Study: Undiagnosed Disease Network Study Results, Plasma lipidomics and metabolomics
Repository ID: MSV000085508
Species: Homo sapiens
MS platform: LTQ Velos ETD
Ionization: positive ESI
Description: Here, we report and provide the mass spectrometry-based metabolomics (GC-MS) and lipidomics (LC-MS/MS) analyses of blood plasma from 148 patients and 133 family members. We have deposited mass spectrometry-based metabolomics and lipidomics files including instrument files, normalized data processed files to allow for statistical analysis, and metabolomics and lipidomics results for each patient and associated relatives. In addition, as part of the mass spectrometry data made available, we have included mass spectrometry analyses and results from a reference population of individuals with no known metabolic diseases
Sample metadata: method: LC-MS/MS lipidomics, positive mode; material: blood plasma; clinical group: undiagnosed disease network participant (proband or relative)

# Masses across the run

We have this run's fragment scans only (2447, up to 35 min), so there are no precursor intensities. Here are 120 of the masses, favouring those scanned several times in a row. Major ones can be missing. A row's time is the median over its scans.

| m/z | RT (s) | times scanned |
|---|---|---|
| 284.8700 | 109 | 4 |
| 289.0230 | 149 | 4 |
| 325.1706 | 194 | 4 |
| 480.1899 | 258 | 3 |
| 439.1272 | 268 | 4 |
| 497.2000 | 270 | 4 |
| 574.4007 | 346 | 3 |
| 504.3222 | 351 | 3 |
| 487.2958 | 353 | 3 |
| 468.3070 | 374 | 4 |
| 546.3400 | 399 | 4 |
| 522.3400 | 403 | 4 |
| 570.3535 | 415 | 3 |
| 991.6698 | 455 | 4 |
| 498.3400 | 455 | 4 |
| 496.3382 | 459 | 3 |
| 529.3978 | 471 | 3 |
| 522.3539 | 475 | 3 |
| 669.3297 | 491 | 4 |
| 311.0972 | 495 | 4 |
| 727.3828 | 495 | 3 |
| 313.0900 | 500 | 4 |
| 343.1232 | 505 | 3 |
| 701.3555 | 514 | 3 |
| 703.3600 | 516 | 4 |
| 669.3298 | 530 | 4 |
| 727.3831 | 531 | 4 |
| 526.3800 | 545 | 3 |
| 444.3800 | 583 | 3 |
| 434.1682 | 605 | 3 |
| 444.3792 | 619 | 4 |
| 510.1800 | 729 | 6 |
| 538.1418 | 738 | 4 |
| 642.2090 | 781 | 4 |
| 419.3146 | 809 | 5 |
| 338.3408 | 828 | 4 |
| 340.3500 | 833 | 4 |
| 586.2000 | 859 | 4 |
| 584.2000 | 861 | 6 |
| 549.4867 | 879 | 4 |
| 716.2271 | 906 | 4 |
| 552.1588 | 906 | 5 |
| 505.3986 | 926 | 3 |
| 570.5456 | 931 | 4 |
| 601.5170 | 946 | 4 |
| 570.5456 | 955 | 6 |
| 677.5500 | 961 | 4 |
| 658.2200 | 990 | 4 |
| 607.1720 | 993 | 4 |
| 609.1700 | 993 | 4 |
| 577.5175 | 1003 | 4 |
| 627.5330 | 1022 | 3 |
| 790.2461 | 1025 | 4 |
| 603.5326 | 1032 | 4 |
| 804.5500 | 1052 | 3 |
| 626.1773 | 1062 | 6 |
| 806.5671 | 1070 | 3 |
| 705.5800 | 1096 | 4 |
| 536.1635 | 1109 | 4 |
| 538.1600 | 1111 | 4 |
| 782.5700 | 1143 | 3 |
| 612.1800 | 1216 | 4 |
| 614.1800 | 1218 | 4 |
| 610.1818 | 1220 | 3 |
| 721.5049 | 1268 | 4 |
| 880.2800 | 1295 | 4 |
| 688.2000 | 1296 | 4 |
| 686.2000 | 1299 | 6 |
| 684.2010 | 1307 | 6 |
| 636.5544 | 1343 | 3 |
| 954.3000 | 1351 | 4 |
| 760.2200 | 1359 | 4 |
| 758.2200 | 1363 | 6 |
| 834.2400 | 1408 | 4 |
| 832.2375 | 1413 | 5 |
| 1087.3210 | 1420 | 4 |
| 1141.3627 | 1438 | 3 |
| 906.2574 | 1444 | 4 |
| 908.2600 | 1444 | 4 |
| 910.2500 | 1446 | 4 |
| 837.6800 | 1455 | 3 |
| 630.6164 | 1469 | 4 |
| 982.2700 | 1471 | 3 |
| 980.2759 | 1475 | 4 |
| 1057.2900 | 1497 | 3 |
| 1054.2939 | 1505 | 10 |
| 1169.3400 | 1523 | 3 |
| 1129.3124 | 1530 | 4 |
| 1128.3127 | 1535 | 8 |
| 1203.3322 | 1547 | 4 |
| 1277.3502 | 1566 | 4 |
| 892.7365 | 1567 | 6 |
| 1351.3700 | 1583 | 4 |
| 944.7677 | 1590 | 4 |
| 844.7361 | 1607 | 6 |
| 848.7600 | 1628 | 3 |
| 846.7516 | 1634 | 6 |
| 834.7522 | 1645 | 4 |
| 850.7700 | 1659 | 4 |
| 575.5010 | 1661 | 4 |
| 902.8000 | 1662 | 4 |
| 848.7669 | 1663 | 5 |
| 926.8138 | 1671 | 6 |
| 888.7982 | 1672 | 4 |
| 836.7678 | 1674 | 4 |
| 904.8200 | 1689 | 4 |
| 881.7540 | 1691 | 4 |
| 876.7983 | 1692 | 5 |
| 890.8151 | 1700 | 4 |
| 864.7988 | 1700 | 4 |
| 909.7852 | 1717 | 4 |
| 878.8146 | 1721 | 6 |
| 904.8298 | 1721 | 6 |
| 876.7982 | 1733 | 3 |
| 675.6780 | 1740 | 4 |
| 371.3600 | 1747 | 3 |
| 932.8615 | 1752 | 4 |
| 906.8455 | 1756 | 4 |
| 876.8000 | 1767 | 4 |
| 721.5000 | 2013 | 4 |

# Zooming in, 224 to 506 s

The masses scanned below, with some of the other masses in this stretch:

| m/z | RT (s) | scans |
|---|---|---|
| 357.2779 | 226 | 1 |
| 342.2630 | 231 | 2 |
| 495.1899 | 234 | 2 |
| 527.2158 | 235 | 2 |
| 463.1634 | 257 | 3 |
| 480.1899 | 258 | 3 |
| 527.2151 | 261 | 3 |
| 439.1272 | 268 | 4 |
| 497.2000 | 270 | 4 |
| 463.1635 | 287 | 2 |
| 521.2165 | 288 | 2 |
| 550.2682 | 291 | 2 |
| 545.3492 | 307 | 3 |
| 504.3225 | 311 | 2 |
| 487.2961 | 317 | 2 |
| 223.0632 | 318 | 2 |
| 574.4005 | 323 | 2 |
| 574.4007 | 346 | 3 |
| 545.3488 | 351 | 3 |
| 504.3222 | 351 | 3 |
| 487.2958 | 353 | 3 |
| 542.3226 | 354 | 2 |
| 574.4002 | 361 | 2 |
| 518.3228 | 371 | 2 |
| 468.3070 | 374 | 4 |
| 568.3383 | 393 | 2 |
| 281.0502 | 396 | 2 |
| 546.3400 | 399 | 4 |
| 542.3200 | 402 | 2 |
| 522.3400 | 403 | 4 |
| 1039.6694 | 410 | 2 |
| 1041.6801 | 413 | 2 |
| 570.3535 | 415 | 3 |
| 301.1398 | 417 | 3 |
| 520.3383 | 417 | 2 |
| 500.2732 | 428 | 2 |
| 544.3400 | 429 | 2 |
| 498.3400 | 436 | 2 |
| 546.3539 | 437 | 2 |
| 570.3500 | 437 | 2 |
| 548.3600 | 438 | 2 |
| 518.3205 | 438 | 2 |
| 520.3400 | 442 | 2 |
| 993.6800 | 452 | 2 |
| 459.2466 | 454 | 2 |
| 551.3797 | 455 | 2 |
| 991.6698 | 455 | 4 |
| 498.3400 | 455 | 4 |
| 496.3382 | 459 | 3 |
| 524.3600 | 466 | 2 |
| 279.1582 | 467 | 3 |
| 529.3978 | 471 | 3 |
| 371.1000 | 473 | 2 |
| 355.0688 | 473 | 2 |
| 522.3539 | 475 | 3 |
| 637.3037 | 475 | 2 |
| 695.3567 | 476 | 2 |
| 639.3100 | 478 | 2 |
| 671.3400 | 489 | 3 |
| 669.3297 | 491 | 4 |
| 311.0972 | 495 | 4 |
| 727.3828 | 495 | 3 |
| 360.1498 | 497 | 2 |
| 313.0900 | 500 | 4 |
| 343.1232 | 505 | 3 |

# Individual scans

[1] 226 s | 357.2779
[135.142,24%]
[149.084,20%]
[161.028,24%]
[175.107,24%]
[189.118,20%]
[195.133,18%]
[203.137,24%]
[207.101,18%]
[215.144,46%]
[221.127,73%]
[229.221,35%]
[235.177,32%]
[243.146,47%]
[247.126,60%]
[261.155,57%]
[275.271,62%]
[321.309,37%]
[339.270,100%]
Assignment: Best ion formula, uncertain: C24H37O2+. Much of the strong signal is not assigned to this ion.

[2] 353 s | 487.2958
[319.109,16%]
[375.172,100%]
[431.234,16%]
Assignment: Tentatively CC(C)(C)c1cc2c(c(C(C)(C)C)c1)OP(=O)(O)Oc1c(cc(C(C)(C)C)cc1C(C)(C)C)C2 (C29H43O4P, [M+H]+). (p = 0.53).
Assigned peaks:
m/z 319.109 C17H20O4P+
m/z 375.172 C21H28O4P+
m/z 431.234 C25H36O4P+ (loss of C4H8)
Candidates for C29H43O4P [M+H]+, with the chance of each:
0.53 CC(C)(C)c1cc2c(c(C(C)(C)C)c1)OP(=O)(O)Oc1c(cc(C(C)(C)C)cc1C(C)(C)C)C2
0.04 CC(C)(C)c1ccc2c(C(C)(C)C)c1Cc1c(C(C)(C)C)ccc(c1C(C)(C)C)OP(=O)(O)O2
0.04 COP1(=O)Oc2c(cc(C(C)(C)C)cc2C(C)(C)C)-c2cc(C(C)(C)C)cc(C(C)(C)C)c2O1
0.04 CC(C)(C)c1cc2c(c(C(C)(C)C)c1)Cc1c(cc(C(C)(C)C)cc1C(C)(C)C)OP(=O)(O)O2
0.35 not listed

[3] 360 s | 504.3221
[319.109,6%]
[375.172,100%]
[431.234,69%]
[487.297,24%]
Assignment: Elutes with scan 2, and together they fit one molecule, C29H43O4P, as [M+H]+ there and [M+NH4]+ here. The ion is then C29H47NO4P+.
Assigned peaks:
m/z 319.109 C17H20O4P+
m/z 375.172 C21H28O4P+
m/z 431.234 C25H36O4P+ (loss of C4H11N)
m/z 487.297 C29H44O4P+ (loss of NH3)
Candidates for C29H43O4P [M+NH4]+, with the chance of each:
0.47 CC(C)(C)c1cc2c(c(C(C)(C)C)c1)OP(=O)(O)Oc1c(cc(C(C)(C)C)cc1C(C)(C)C)C2
0.53 not listed

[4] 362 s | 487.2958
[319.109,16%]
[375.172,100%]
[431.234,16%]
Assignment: Tentatively CC(C)(C)c1cc2c(c(C(C)(C)C)c1)OP(=O)(O)Oc1c(cc(C(C)(C)C)cc1C(C)(C)C)C2 (C29H43O4P, [M+H]+). (p = 0.54).
Assigned peaks:
m/z 319.109 C17H20O4P+
m/z 375.172 C21H28O4P+
m/z 431.234 C25H36O4P+ (loss of C4H8)
Candidates for C29H43O4P [M+H]+, with the chance of each:
0.54 CC(C)(C)c1cc2c(c(C(C)(C)C)c1)OP(=O)(O)Oc1c(cc(C(C)(C)C)cc1C(C)(C)C)C2
0.04 CC(C)(C)c1ccc2c(C(C)(C)C)c1Cc1c(C(C)(C)C)ccc(c1C(C)(C)C)OP(=O)(O)O2
0.04 COP1(=O)Oc2c(cc(C(C)(C)C)cc2C(C)(C)C)-c2cc(C(C)(C)C)cc(C(C)(C)C)c2O1
0.04 CC(C)(C)c1cc2c(c(C(C)(C)C)c1)Cc1c(cc(C(C)(C)C)cc1C(C)(C)C)OP(=O)(O)O2
0.34 not listed

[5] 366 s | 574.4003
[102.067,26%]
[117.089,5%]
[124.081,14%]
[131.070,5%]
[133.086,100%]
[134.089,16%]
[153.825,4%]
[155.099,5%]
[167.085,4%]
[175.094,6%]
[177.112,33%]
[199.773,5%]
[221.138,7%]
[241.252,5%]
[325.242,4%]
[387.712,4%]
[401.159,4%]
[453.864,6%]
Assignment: Small ions: 133.086 C6H13O3+, 131.070 C6H11O3+.

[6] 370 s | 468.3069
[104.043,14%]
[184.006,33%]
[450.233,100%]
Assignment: Ion formula C22H47NO7P+; adduct and structure open. A better scan would help confirm this. Much of the strong signal is not assigned to this ion.

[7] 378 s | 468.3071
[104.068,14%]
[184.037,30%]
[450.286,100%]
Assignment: Ion formula C22H47NO7P+; adduct and structure open. A better scan would help confirm this. Much of the strong signal is not assigned to this ion.

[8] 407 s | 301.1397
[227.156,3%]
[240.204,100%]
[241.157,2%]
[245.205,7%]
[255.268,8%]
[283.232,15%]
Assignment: Ion formula C16H22NaO4+; adduct and structure open. Another ion of the same compound would help confirm this.

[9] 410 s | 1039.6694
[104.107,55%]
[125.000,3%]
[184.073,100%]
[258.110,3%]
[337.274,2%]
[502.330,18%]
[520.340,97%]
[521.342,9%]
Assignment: Best ion formula, uncertain: C52H101N2O14P2+. (p = 0.84).
Assigned peaks:
m/z 104.107 C5H14NO+
m/z 184.073 C5H15NO4P+

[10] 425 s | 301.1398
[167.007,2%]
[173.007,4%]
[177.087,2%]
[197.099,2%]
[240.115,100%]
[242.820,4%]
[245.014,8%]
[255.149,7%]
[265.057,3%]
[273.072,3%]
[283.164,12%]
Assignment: Ion formula C16H22NaO4+; adduct and structure open. Another ion of the same compound would help confirm this.

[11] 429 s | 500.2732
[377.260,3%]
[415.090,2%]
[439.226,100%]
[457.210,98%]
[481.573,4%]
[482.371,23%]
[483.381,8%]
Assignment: Ion formula C23H44NNaO7P+; adduct and structure open. A better scan would help confirm this. Much of the strong signal is not assigned to this ion.

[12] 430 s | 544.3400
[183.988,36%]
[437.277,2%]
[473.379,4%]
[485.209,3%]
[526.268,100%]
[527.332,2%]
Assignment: Ion formula C28H51NO7P+; adduct and structure open. A better scan would help confirm this. Much of the strong signal is not assigned to this ion.

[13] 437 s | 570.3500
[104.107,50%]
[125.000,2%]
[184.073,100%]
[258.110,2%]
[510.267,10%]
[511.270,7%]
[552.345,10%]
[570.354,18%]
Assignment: Small ions: 104.107 C5H14NO+. Candidate ion formulas, none certain: C28H54NNaO7P+, score 0.15.

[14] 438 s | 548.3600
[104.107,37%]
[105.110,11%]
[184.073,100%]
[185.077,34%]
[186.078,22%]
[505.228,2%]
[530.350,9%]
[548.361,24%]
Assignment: Tentatively the lipid LPC 20:3 (C28H52NO7P, [M+H]+). The selected precursor is its M+2 isotope peak. (p = 0.63)

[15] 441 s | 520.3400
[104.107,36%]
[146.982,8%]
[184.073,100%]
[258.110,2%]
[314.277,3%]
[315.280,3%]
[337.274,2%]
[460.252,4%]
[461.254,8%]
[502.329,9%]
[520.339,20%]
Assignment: C26H51NO7P+; most likely C26H50NO7P as [M+H]+. No structure assigned. (p = 0.95).
Assigned peaks:
m/z 104.107 C5H14NO+
m/z 184.073 C5H15NO4P+
m/z 502.329 C26H49NO6P+ (loss of H2O)
m/z 520.339 C26H51NO7P+ (precursor)

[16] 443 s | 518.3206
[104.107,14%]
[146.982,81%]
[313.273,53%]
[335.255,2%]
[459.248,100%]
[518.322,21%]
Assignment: Tentatively the lipid LPC 16:0 (C24H50NO7P, [M+Na]+). (p = 0.64).
Assigned peaks:
m/z 104.107 C5H14NO+
m/z 146.982 C2H5NaO4P+
m/z 313.273 C19H37O3+
m/z 459.248 C21H41NaO7P+ (loss of C3H9N)
m/z 518.322 C24H50NNaO7P+ (precursor)

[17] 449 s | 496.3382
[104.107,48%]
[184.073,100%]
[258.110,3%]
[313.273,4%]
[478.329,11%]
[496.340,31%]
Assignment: [M+H]+ of LPC 16:0, C24H50NO7P (rule-based lipid annotation).
Assigned peaks:
m/z 104.107 C5H14NO+
m/z 184.073 C5H15NO4P+
m/z 478.329 C24H49NO6P+ (loss of H2O)
m/z 496.340 C24H51NO7P+ (precursor)

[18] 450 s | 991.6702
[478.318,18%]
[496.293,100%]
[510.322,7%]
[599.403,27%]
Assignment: Comes out with scan 17, and together they fit one molecule, C24H50NO7P, as [M+H]+ there and [2M+H]+ here. So this ion is probably C48H101N2O14P2+.
Assigned peaks:
m/z 510.322 C31H44NO5+
m/z 599.403 C28H60N2O9P+

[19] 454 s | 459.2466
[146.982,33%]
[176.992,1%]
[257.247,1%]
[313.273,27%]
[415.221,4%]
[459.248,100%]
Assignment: Tentatively C=COP(=O)(O)OCC(O)COC(=O)CCCCCCCCCCCCCCC or a related isomer (C21H41O7P, [M+Na]+). (p = 0.51).
Assigned peaks:
m/z 146.982 C2H5NaO4P+
m/z 313.273 C19H37O3+
m/z 415.221 C19H37NaO6P+ (loss of C2H4O)
m/z 459.248 C21H41NaO7P+ (precursor)
Candidates for C21H41O7P [M+Na]+, with the chance of each:
0.25 C=COP(=O)(O)OCC(O)COC(=O)CCCCCCCCCCCCCCC
0.10 CCCCCCCCCCCCCCCC(=O)OCC(O)COP1(=O)OCCO1 (in silico)
0.65 not listed

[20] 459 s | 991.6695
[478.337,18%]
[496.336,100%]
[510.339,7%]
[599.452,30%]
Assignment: Elutes with scan 17, and the two masses fit one molecule, C24H50NO7P, as [M+H]+ there and [2M+H]+ here. Tentatively the lipid LPC 16:0 (C24H50NO7P, [2M+H]+). Another ion of the same compound would help confirm this. (p = 0.65).
Assigned peaks:
m/z 599.452 C34H63O8+

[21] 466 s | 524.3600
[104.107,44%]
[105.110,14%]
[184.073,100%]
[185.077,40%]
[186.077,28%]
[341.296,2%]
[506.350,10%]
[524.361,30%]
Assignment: Ion formula C26H53NO7P+; adduct and structure open. (p = 0.93) Class: Glycerophospholipids. The selected precursor is its M+2 isotope peak.

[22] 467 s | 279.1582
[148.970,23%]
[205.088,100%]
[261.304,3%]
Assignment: Best ion formula, uncertain: C16H23O4+. Much of the strong signal is not assigned to this ion.

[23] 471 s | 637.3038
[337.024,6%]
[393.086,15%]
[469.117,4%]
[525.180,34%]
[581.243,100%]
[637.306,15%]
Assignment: Best ion formula, uncertain: C33H51O8P2+. Another ion of the same compound would help confirm this. (p = 0.70).
Assigned peaks:
m/z 337.024 C11H15O8P2+
m/z 393.086 C15H23O8P2+
m/z 525.180 C25H35O8P2+
m/z 581.243 C29H43O8P2+ (loss of C4H8)
m/z 637.306 C33H51O8P2+ (precursor)

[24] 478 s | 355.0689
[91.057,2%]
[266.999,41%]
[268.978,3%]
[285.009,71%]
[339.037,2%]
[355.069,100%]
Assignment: Reads as siloxane background ion. (p = 0.95)

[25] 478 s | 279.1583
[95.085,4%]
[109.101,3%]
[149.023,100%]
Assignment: Tentatively Dibutyl phthalate, CCCCOC(=O)c1ccccc1C(=O)OCCCC or a related isomer (C16H22O4, [M+H]+). (p = 0.52).
Assigned peaks:
m/z 149.023 C8H5O3+

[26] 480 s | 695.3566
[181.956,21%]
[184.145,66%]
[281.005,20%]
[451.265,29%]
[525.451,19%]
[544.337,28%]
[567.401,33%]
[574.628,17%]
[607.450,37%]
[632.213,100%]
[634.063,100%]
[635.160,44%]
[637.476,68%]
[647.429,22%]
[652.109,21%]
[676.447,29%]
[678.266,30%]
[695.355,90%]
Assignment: Best ion formula, uncertain: C35H57N2O8P2+. Another ion of the same compound would help confirm this. Much of the strong signal is not assigned to this ion.

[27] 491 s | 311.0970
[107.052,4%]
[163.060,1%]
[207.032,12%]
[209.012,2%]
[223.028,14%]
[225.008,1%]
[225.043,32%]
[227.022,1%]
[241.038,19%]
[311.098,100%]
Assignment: Reads as siloxane background ion. (p = 0.95)

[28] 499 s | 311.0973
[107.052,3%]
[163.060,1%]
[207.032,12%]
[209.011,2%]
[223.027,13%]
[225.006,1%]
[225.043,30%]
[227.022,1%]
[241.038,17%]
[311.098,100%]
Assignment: Reads as siloxane background ion. (p = 0.95)

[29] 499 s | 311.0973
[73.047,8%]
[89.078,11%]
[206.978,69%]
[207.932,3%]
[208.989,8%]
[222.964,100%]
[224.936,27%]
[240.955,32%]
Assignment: Reads as siloxane background ion. A better scan would help confirm this. (p = 0.93)

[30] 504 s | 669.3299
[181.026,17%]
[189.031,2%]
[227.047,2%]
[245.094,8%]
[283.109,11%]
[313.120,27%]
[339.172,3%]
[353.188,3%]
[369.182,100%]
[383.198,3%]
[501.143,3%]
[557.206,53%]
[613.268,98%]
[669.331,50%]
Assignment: Losses from the precursor: C4H8 to 613.268. Candidate ion formulas, none certain: C34H55O9P2+, score 0.20.

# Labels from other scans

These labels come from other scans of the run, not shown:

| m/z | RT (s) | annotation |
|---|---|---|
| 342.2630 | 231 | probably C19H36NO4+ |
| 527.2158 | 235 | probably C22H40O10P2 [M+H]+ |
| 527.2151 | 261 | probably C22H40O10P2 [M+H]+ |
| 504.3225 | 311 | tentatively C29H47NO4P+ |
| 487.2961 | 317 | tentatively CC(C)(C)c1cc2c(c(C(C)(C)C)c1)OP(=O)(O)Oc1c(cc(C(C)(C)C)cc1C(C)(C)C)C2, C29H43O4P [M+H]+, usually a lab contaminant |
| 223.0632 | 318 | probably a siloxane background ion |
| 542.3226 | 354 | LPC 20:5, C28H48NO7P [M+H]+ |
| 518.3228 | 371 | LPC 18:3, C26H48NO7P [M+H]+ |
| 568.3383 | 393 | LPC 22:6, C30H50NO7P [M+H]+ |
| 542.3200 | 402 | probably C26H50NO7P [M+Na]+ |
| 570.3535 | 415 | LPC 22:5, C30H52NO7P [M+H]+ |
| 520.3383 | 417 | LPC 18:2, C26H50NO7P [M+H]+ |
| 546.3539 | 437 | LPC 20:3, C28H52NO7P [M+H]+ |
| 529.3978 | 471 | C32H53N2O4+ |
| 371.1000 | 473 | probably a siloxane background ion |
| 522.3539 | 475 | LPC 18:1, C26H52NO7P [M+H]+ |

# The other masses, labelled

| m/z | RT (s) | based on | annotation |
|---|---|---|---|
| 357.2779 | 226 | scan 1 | tentatively C24H37O2+ (the spectrum may be mixed) |
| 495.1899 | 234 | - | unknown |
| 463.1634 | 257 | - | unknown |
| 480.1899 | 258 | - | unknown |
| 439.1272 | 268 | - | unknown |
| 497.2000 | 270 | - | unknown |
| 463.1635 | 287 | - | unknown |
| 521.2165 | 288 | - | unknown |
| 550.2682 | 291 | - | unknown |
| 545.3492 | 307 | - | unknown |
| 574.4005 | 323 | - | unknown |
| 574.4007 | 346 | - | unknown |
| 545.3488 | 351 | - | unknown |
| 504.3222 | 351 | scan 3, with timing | probably [M+NH4]+ of the molecule that gives 487.2958 (C29H43O4P), usually a lab contaminant |
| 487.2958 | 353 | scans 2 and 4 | tentatively CC(C)(C)c1cc2c(c(C(C)(C)C)c1)OP(=O)(O)Oc1c(cc(C(C)(C)C)cc1C(C)(C)C)C2, C29H43O4P [M+H]+, usually a lab contaminant |
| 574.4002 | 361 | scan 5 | unknown |
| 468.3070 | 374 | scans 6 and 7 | probably C22H47NO7P+ (the spectrum may be mixed) |
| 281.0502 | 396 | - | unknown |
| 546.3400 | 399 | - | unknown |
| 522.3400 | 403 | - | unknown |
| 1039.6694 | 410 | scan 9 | tentatively C52H101N2O14P2+ |
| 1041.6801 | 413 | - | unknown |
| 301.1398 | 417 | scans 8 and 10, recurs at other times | probably C16H22NaO4+ (perhaps background, or a peak's tail) |
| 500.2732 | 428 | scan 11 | probably C23H44NNaO7P+ (the spectrum may be mixed) |
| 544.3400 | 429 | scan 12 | probably C28H51NO7P+ (the spectrum may be mixed) |
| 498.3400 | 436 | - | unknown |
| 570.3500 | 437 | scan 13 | unknown |
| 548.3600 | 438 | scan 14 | perhaps an isotope peak of C28H53NO7P+ |
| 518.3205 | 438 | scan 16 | tentatively LPC 16:0, C24H50NO7P [M+Na]+ |
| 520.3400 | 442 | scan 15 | probably C26H50NO7P [M+H]+ |
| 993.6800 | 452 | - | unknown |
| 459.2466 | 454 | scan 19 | tentatively C=COP(=O)(O)OCC(O)COC(=O)CCCCCCCCCCCCCCC or an isomer, C21H41O7P [M+Na]+ |
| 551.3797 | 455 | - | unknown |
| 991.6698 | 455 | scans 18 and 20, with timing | probably [2M+H]+ of the molecule that gives 496.3382 (LPC 16:0) |
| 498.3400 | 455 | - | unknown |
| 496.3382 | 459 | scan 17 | LPC 16:0, C24H50NO7P [M+H]+ |
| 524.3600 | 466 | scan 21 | perhaps an isotope peak of C26H53NO7P+ |
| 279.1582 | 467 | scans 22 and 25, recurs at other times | tentatively Dibutyl phthalate or an isomer, C16H22O4 [M+H]+, usually a lab contaminant (perhaps background, or a peak's tail) |
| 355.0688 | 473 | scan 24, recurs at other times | probably a siloxane background ion (perhaps background, or a peak's tail) |
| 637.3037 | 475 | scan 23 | tentatively C33H51O8P2+ |
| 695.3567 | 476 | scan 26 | tentatively C35H57N2O8P2+ (the spectrum may be mixed) |
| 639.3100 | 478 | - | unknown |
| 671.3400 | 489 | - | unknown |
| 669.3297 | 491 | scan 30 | unknown |
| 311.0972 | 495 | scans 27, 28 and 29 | probably a siloxane background ion |
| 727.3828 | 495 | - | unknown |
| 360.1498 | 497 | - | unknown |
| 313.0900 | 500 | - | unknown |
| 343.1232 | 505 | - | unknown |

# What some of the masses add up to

- At 353 s, 2 masses probably come from one molecule, tentatively CC(C)(C)c1cc2c(c(C(C)(C)C)c1)OP(=O)(O)Oc1c(cc(C(C)(C)C)cc1C(C)(C)C)C2 (C29H43O4P), usually a lab contaminant: 487.2958 [M+H]+ and 504.3222 [M+NH4]+.
- At 459 s, 2 masses probably come from one molecule, LPC 16:0 (C24H50NO7P): 496.3382 [M+H]+ and 991.6698 [2M+H]+.